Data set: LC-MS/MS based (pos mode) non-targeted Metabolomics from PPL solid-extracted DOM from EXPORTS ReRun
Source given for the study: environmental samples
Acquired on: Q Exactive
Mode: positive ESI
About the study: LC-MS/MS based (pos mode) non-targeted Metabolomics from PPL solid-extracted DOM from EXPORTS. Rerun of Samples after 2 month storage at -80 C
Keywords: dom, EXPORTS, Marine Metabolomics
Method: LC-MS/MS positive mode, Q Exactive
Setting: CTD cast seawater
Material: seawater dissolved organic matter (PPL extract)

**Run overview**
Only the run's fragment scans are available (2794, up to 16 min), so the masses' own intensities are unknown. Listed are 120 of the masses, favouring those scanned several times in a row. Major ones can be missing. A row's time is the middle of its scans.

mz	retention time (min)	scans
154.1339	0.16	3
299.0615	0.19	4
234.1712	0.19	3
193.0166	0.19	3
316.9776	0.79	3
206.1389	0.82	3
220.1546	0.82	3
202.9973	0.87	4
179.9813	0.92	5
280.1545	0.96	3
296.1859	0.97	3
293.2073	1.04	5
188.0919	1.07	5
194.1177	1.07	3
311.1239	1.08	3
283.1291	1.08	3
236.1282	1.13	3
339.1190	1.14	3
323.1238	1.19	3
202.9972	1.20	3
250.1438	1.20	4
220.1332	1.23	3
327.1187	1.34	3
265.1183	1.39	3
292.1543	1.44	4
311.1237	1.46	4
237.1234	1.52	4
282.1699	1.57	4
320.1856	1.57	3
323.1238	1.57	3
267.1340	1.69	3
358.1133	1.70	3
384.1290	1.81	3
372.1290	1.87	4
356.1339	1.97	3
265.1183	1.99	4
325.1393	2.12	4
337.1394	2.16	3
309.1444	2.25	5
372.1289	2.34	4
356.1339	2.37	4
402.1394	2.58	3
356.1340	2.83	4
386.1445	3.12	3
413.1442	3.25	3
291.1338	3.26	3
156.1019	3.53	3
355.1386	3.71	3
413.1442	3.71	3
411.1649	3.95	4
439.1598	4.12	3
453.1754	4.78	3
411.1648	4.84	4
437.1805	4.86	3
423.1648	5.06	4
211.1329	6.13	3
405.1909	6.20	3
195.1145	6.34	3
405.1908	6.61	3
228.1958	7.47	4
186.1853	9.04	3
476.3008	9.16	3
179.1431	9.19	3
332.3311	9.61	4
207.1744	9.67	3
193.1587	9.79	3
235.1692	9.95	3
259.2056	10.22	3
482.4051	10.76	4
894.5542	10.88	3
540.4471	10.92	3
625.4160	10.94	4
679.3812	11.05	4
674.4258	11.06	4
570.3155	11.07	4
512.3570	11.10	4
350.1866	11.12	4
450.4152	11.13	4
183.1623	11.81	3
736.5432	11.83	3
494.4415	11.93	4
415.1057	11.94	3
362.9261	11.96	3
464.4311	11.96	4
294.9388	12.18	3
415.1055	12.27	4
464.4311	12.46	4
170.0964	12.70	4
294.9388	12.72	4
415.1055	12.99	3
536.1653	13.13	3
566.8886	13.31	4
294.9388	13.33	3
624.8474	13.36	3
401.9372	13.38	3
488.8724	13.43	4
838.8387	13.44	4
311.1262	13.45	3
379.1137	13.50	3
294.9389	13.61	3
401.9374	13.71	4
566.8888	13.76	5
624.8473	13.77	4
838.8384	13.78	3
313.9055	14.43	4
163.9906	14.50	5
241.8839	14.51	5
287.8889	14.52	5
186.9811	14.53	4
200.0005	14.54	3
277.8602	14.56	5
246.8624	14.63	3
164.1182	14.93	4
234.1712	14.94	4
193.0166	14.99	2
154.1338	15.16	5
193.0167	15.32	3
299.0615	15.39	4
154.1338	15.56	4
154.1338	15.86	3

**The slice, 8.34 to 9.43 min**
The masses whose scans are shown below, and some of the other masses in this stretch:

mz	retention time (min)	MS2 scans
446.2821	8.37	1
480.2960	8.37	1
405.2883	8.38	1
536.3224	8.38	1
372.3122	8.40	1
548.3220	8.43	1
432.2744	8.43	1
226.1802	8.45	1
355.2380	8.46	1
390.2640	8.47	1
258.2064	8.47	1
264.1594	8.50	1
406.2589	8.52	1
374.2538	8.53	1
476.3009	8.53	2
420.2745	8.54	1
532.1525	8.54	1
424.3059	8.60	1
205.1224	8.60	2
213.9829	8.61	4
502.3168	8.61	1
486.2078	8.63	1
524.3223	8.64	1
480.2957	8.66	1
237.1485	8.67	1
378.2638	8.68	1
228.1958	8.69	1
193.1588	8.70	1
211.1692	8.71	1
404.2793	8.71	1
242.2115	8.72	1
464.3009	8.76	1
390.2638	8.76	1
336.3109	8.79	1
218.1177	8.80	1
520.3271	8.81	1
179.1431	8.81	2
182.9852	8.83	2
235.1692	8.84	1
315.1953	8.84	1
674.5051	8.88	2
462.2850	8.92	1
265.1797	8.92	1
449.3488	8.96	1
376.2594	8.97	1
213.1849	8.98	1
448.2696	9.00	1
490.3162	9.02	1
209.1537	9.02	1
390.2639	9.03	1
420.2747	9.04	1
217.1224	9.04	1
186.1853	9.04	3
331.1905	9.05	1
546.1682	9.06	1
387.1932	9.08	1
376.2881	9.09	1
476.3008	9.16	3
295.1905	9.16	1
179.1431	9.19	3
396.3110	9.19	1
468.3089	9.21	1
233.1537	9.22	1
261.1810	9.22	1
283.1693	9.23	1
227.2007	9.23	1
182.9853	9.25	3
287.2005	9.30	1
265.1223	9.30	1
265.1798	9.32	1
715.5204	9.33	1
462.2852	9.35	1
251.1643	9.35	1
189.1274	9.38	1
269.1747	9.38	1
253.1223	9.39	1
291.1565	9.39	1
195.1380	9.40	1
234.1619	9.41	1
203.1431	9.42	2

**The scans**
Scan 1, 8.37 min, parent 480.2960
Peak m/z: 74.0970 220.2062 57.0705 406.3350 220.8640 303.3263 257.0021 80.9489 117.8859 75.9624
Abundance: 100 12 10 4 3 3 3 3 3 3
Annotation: Tentative composition C26H42NO7+. A better scan would help confirm this.
Peak assignments: 57.0705 = C4H9+; 74.0970 = C4H12N+; 220.2062 = C15H26N+

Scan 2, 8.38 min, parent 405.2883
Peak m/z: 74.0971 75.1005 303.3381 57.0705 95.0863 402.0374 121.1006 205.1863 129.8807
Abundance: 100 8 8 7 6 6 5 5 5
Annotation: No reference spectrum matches. No confident formula. Low-mass fragments fit 95.0863 C7H11+, 74.0971 C4H12N+.

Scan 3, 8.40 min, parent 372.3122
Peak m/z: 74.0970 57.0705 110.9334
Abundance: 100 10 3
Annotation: Tentative composition C21H42NO4+. A better scan would help confirm this.
Peak assignments: 57.0705 = C4H9+; 74.0970 = C4H12N+

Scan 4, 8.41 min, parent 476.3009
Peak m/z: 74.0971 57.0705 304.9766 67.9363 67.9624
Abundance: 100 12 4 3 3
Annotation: Tentative composition C27H42NO6+. A better scan would help confirm this.
Peak assignments: 57.0705 = C4H9+; 74.0971 = C4H12N+

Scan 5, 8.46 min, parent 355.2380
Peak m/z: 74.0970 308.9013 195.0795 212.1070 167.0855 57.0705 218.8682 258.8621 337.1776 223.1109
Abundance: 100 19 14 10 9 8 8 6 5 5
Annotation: Composition C22H31N2O2+; not identified further. A better scan would help confirm this.
Peak assignments: 57.0705 = C4H9+; 74.0970 = C4H12N+; 167.0855 = C13H11+; 212.1070 = C14H14NO+

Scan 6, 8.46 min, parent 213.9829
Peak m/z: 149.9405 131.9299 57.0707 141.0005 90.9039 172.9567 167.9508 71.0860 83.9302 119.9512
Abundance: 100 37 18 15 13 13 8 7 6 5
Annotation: Reads as inorganic or metal-containing ion. A better scan would help confirm this.

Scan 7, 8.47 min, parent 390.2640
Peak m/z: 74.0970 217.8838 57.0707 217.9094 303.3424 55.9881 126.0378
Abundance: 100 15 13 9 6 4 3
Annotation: Tentative composition C23H36NO4+.
Peak assignments: 57.0707 = C4H9+; 74.0970 = C4H12N+

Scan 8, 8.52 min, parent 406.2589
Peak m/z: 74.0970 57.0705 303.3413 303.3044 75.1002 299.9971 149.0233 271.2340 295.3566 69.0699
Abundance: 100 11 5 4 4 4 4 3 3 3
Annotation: Tentative composition C23H36NO5+. A better scan would help confirm this.
Peak assignments: 57.0705 = C4H9+; 74.0970 = C4H12N+

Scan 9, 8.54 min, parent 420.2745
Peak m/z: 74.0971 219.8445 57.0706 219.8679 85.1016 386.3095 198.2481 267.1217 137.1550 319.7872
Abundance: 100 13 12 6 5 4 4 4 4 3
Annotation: Tentative composition C24H38NO5+. A better scan would help confirm this.
Peak assignments: 57.0706 = C4H9+; 74.0971 = C4H12N+; 85.1016 = C6H13+

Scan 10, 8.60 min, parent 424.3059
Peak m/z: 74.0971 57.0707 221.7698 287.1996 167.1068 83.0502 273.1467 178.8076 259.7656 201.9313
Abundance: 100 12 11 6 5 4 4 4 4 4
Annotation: Tentative composition C24H42NO5+.
Peak assignments: 57.0707 = C4H9+; 74.0971 = C4H12N+; 83.0502 = C5H7O+; 167.1068 = C10H15O2+

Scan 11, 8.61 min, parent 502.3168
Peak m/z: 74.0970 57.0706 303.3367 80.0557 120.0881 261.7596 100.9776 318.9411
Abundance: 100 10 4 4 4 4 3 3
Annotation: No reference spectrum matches. Tentative formulas, best first: C29H44NO6+, score 0.29. Low-mass fragments fit 74.0970 C4H12N+.

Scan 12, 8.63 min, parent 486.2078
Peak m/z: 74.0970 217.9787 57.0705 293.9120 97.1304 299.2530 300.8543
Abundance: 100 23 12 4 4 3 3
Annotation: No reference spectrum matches. Tentative formulas, best first: C17H38NNaO11P+, score 0.34. Low-mass fragments fit 74.0970 C4H12N+, 57.0705 C4H9+.

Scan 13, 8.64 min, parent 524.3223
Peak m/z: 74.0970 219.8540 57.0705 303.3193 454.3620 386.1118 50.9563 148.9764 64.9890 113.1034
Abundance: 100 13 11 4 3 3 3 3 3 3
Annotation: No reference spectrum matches. Tentative formulas, best first: C28H46NO8+, score 0.39. Low-mass fragments fit 74.0970 C4H12N+, 57.0705 C4H9+.

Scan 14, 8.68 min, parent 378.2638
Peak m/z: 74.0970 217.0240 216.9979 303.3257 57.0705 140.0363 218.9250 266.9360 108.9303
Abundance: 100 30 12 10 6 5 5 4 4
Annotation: Tentative composition C22H36NO4+. A better scan would help confirm this.
Peak assignments: 57.0705 = C4H9+; 74.0970 = C4H12N+
Candidates for C22H35NO4 [M+H]+, with the chance of each: 31% 4-[11-(butylamino)-11-oxoundecoxy]benzoic acid, CCCCNC(=O)CCCCCCCCCCOc1ccc(C(=O)O)cc1; 69% something else

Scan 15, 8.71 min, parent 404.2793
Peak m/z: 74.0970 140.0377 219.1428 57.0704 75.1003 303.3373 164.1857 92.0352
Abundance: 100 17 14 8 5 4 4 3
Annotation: Tentative composition C24H38NO4+. Another ion of the same compound would help confirm this.
Peak assignments: 57.0704 = C4H9+; 74.0970 = C4H12N+

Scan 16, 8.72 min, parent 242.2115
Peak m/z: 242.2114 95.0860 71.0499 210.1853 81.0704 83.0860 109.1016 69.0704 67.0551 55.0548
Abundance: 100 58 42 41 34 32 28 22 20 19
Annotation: [M+H]+ of C14H27NO2; a weak lead is methyl (Z)-13-aminotridec-8-enoate, COC(=O)CCCCCCC=CCCCCN or something close to it.
Peak assignments: 55.0548 = C4H7+; 67.0551 = C5H7+; 69.0704 = C5H9+; 71.0499 = C4H7O+; 81.0704 = C6H9+; 83.0860 = C6H11+; 95.0860 = C7H11+; 109.1016 = C8H13+; 210.1853 = C13H24NO+; 242.2114 = precursor

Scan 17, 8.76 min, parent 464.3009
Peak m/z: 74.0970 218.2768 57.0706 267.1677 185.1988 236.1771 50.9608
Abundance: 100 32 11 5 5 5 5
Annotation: Composition C26H42NO6+; not identified further. A better scan would help confirm this.
Peak assignments: 57.0706 = C4H9+

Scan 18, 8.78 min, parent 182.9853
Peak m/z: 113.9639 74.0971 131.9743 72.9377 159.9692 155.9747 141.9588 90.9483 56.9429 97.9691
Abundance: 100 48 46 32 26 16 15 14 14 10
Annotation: Reads as inorganic or metal-containing ion.

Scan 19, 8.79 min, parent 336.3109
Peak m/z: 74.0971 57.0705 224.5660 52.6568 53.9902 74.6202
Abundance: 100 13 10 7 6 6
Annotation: Tentative composition C18H42NO4+.
Peak assignments: 57.0705 = C4H9+; 74.0971 = C4H12N+

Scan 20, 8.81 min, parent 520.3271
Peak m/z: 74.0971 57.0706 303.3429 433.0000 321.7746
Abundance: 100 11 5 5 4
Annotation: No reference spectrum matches. Tentative formulas, best first: C29H46NO7+, score 0.35. Low-mass fragments fit 74.0971 C4H12N+.

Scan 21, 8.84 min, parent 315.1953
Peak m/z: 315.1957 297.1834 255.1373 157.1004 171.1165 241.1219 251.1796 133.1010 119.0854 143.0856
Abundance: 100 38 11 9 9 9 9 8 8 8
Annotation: Ion C20H27O3+, likely [M+H]+ of C20H26O3; structure open.

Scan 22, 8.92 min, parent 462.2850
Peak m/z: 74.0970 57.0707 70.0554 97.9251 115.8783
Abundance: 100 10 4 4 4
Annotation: Tentative composition C26H40NO6+.
Peak assignments: 57.0707 = C4H9+; 74.0970 = C4H12N+

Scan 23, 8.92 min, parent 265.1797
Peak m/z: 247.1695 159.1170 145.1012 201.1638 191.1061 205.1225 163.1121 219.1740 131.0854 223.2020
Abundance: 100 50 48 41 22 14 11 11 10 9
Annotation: Ion C16H25O3+, likely [M+H]+ of C16H24O3; structure open.
Peak assignments: 131.0854 = C10H11+; 145.1012 = C11H13+; 159.1170 = C12H15+; 163.1121 = C11H15O+; 201.1638 = C15H21+; 205.1225 = C13H17O2+; 247.1695 = C16H23O2+

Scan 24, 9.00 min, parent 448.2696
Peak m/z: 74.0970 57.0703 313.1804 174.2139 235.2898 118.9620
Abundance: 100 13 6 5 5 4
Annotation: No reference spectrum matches. Tentative formulas, best first: C25H38NO6+, score 0.73. Assuming C25H38NO6+: fragment formulas: 313.1804 C20H25O3+, 74.0970 C4H12N+, 57.0703 C4H9+.

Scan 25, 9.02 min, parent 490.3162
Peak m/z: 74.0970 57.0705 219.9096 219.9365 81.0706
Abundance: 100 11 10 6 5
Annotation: Tentative composition C28H44NO6+.
Peak assignments: 57.0705 = C4H9+; 74.0970 = C4H12N+; 81.0706 = C6H9+

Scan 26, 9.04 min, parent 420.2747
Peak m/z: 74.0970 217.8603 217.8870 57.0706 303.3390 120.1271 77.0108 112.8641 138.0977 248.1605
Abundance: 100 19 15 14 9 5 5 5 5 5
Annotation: Tentative composition C24H38NO5+. A better scan would help confirm this.
Peak assignments: 57.0706 = C4H9+; 74.0970 = C4H12N+

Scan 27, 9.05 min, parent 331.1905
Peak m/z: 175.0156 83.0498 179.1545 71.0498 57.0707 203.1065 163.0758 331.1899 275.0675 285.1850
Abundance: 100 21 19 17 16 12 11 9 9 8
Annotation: Tentative composition C20H27O4+. Some main peaks are unassigned, so the spectrum may be mixed.

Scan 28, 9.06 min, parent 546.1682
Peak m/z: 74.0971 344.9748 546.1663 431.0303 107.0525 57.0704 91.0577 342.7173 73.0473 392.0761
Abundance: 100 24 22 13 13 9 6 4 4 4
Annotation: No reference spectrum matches. No confident formula. Low-mass fragments fit 74.0971 C4H12N+, 57.0704 C4H9+.

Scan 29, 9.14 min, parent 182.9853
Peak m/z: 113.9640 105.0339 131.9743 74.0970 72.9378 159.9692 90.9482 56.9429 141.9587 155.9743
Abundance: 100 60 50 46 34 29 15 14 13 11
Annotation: Reads as inorganic or metal-containing ion.

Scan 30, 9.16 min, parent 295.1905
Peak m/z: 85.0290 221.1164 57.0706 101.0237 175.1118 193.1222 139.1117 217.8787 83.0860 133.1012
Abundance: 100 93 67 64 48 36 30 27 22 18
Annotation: Ion C17H27O4+, likely [M+H]+ of C17H26O4; structure open.
Peak assignments: 57.0706 = C4H9+; 83.0860 = C6H11+; 85.0290 = C4H5O2+; 101.0237 = C4H5O3+; 133.1012 = C10H13+; 139.1117 = C9H15O+; 175.1118 = C12H15O+; 193.1222 = C12H17O2+

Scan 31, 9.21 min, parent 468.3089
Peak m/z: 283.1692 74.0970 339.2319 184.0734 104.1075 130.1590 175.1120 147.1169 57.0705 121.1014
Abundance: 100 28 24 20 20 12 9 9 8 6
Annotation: Composition C22H47NO7P+; not identified further. A better scan would help confirm this.

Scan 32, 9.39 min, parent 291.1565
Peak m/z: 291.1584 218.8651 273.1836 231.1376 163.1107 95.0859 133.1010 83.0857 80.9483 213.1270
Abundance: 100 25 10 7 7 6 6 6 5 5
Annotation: Composition C15H24NaO4+; not identified further. Another ion of the same compound would help confirm this.

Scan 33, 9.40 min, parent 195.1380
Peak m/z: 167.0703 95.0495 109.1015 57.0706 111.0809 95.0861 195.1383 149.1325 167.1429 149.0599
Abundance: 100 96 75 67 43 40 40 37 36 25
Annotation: Ion C12H19O2+, likely [M+H]+ of C12H18O2; structure open.
Peak assignments: 57.0706 = C4H9+; 95.0495 = C6H7O+; 95.0861 = C7H11+; 109.1015 = C8H13+; 111.0809 = C7H11O+; 149.1325 = C11H17+; 167.1429 = C11H19O+; 195.1383 = precursor

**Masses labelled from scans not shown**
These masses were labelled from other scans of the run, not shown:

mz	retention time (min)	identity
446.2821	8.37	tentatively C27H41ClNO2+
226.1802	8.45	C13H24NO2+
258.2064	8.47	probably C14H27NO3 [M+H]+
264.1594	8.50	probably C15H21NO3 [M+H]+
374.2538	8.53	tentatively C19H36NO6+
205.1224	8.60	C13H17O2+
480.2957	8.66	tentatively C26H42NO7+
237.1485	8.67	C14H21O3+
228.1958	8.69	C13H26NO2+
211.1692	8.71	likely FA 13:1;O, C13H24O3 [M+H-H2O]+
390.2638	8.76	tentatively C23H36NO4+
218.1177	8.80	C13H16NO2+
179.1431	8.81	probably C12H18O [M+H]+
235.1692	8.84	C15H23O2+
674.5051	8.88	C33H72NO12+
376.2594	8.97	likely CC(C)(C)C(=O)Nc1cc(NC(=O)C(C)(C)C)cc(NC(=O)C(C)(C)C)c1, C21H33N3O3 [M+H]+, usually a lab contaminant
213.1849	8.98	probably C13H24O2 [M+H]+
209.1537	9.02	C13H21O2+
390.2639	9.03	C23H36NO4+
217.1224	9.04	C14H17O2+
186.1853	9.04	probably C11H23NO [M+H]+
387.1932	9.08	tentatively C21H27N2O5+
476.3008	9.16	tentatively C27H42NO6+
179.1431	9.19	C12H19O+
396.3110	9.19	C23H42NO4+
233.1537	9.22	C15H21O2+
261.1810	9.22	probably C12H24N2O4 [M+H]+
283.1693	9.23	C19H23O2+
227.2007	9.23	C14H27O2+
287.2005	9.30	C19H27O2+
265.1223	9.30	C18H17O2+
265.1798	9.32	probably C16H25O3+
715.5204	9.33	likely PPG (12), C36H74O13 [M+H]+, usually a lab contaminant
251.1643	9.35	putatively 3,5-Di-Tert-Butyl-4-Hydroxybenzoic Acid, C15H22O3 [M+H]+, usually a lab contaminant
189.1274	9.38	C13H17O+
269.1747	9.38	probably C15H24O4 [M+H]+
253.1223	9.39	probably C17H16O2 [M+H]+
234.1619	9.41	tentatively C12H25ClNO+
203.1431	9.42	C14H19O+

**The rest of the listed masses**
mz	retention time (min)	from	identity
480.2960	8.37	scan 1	tentatively C26H42NO7+
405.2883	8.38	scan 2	unknown
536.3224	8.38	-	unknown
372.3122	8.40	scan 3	tentatively C21H42NO4+
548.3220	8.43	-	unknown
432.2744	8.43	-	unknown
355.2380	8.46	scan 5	probably C22H31N2O2+
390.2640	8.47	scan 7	tentatively C23H36NO4+
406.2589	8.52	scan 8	tentatively C23H36NO5+
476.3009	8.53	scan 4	tentatively C27H42NO6+
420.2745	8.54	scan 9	tentatively C24H38NO5+
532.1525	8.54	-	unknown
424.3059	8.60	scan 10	tentatively C24H42NO5+
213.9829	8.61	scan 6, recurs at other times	probably an inorganic or metal-containing ion (perhaps background, or a peak's tail)
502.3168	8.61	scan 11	unknown
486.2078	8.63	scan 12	unknown
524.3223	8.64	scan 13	unknown
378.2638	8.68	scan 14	tentatively C22H36NO4+
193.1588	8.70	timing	probably [M+H-2H2O]+ of the molecule that gives 211.1692 (likely FA 13:1;O)
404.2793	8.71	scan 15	tentatively C24H38NO4+
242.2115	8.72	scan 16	tentatively methyl (Z)-13-aminotridec-8-enoate or an isomer, C14H27NO2 [M+H]+
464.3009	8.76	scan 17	probably C26H42NO6+
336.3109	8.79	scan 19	tentatively C18H42NO4+
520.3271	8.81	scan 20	unknown
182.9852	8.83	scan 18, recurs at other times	probably an inorganic or metal-containing ion (perhaps background, or a peak's tail)
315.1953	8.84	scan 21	probably C20H26O3 [M+H]+
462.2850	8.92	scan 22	tentatively C26H40NO6+
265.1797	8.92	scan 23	probably C16H24O3 [M+H]+
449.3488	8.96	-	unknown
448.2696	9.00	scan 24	unknown
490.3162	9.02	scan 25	tentatively C28H44NO6+
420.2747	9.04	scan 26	tentatively C24H38NO5+
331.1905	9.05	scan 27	tentatively C20H27O4+ (the spectrum may be mixed)
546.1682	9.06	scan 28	unknown
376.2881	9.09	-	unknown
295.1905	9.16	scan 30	probably C17H26O4 [M+H]+
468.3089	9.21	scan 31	probably C22H47NO7P+
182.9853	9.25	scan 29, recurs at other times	probably an inorganic or metal-containing ion (perhaps background, or a peak's tail)
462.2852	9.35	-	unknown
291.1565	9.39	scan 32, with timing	probably [M+Na]+ of the molecule that gives 269.1747 (C15H24O4)
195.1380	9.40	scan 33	probably C12H18O2 [M+H]+

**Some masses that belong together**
- At 8.71 min, 2 masses probably come from one molecule, likely FA 13:1;O (C13H24O3): 211.1692 [M+H-H2O]+ and 193.1588 [M+H-2H2O]+.
- At 9.38 min, 2 masses probably come from one molecule, C15H24O4: 269.1747 [M+H]+ and 291.1565 [M+Na]+.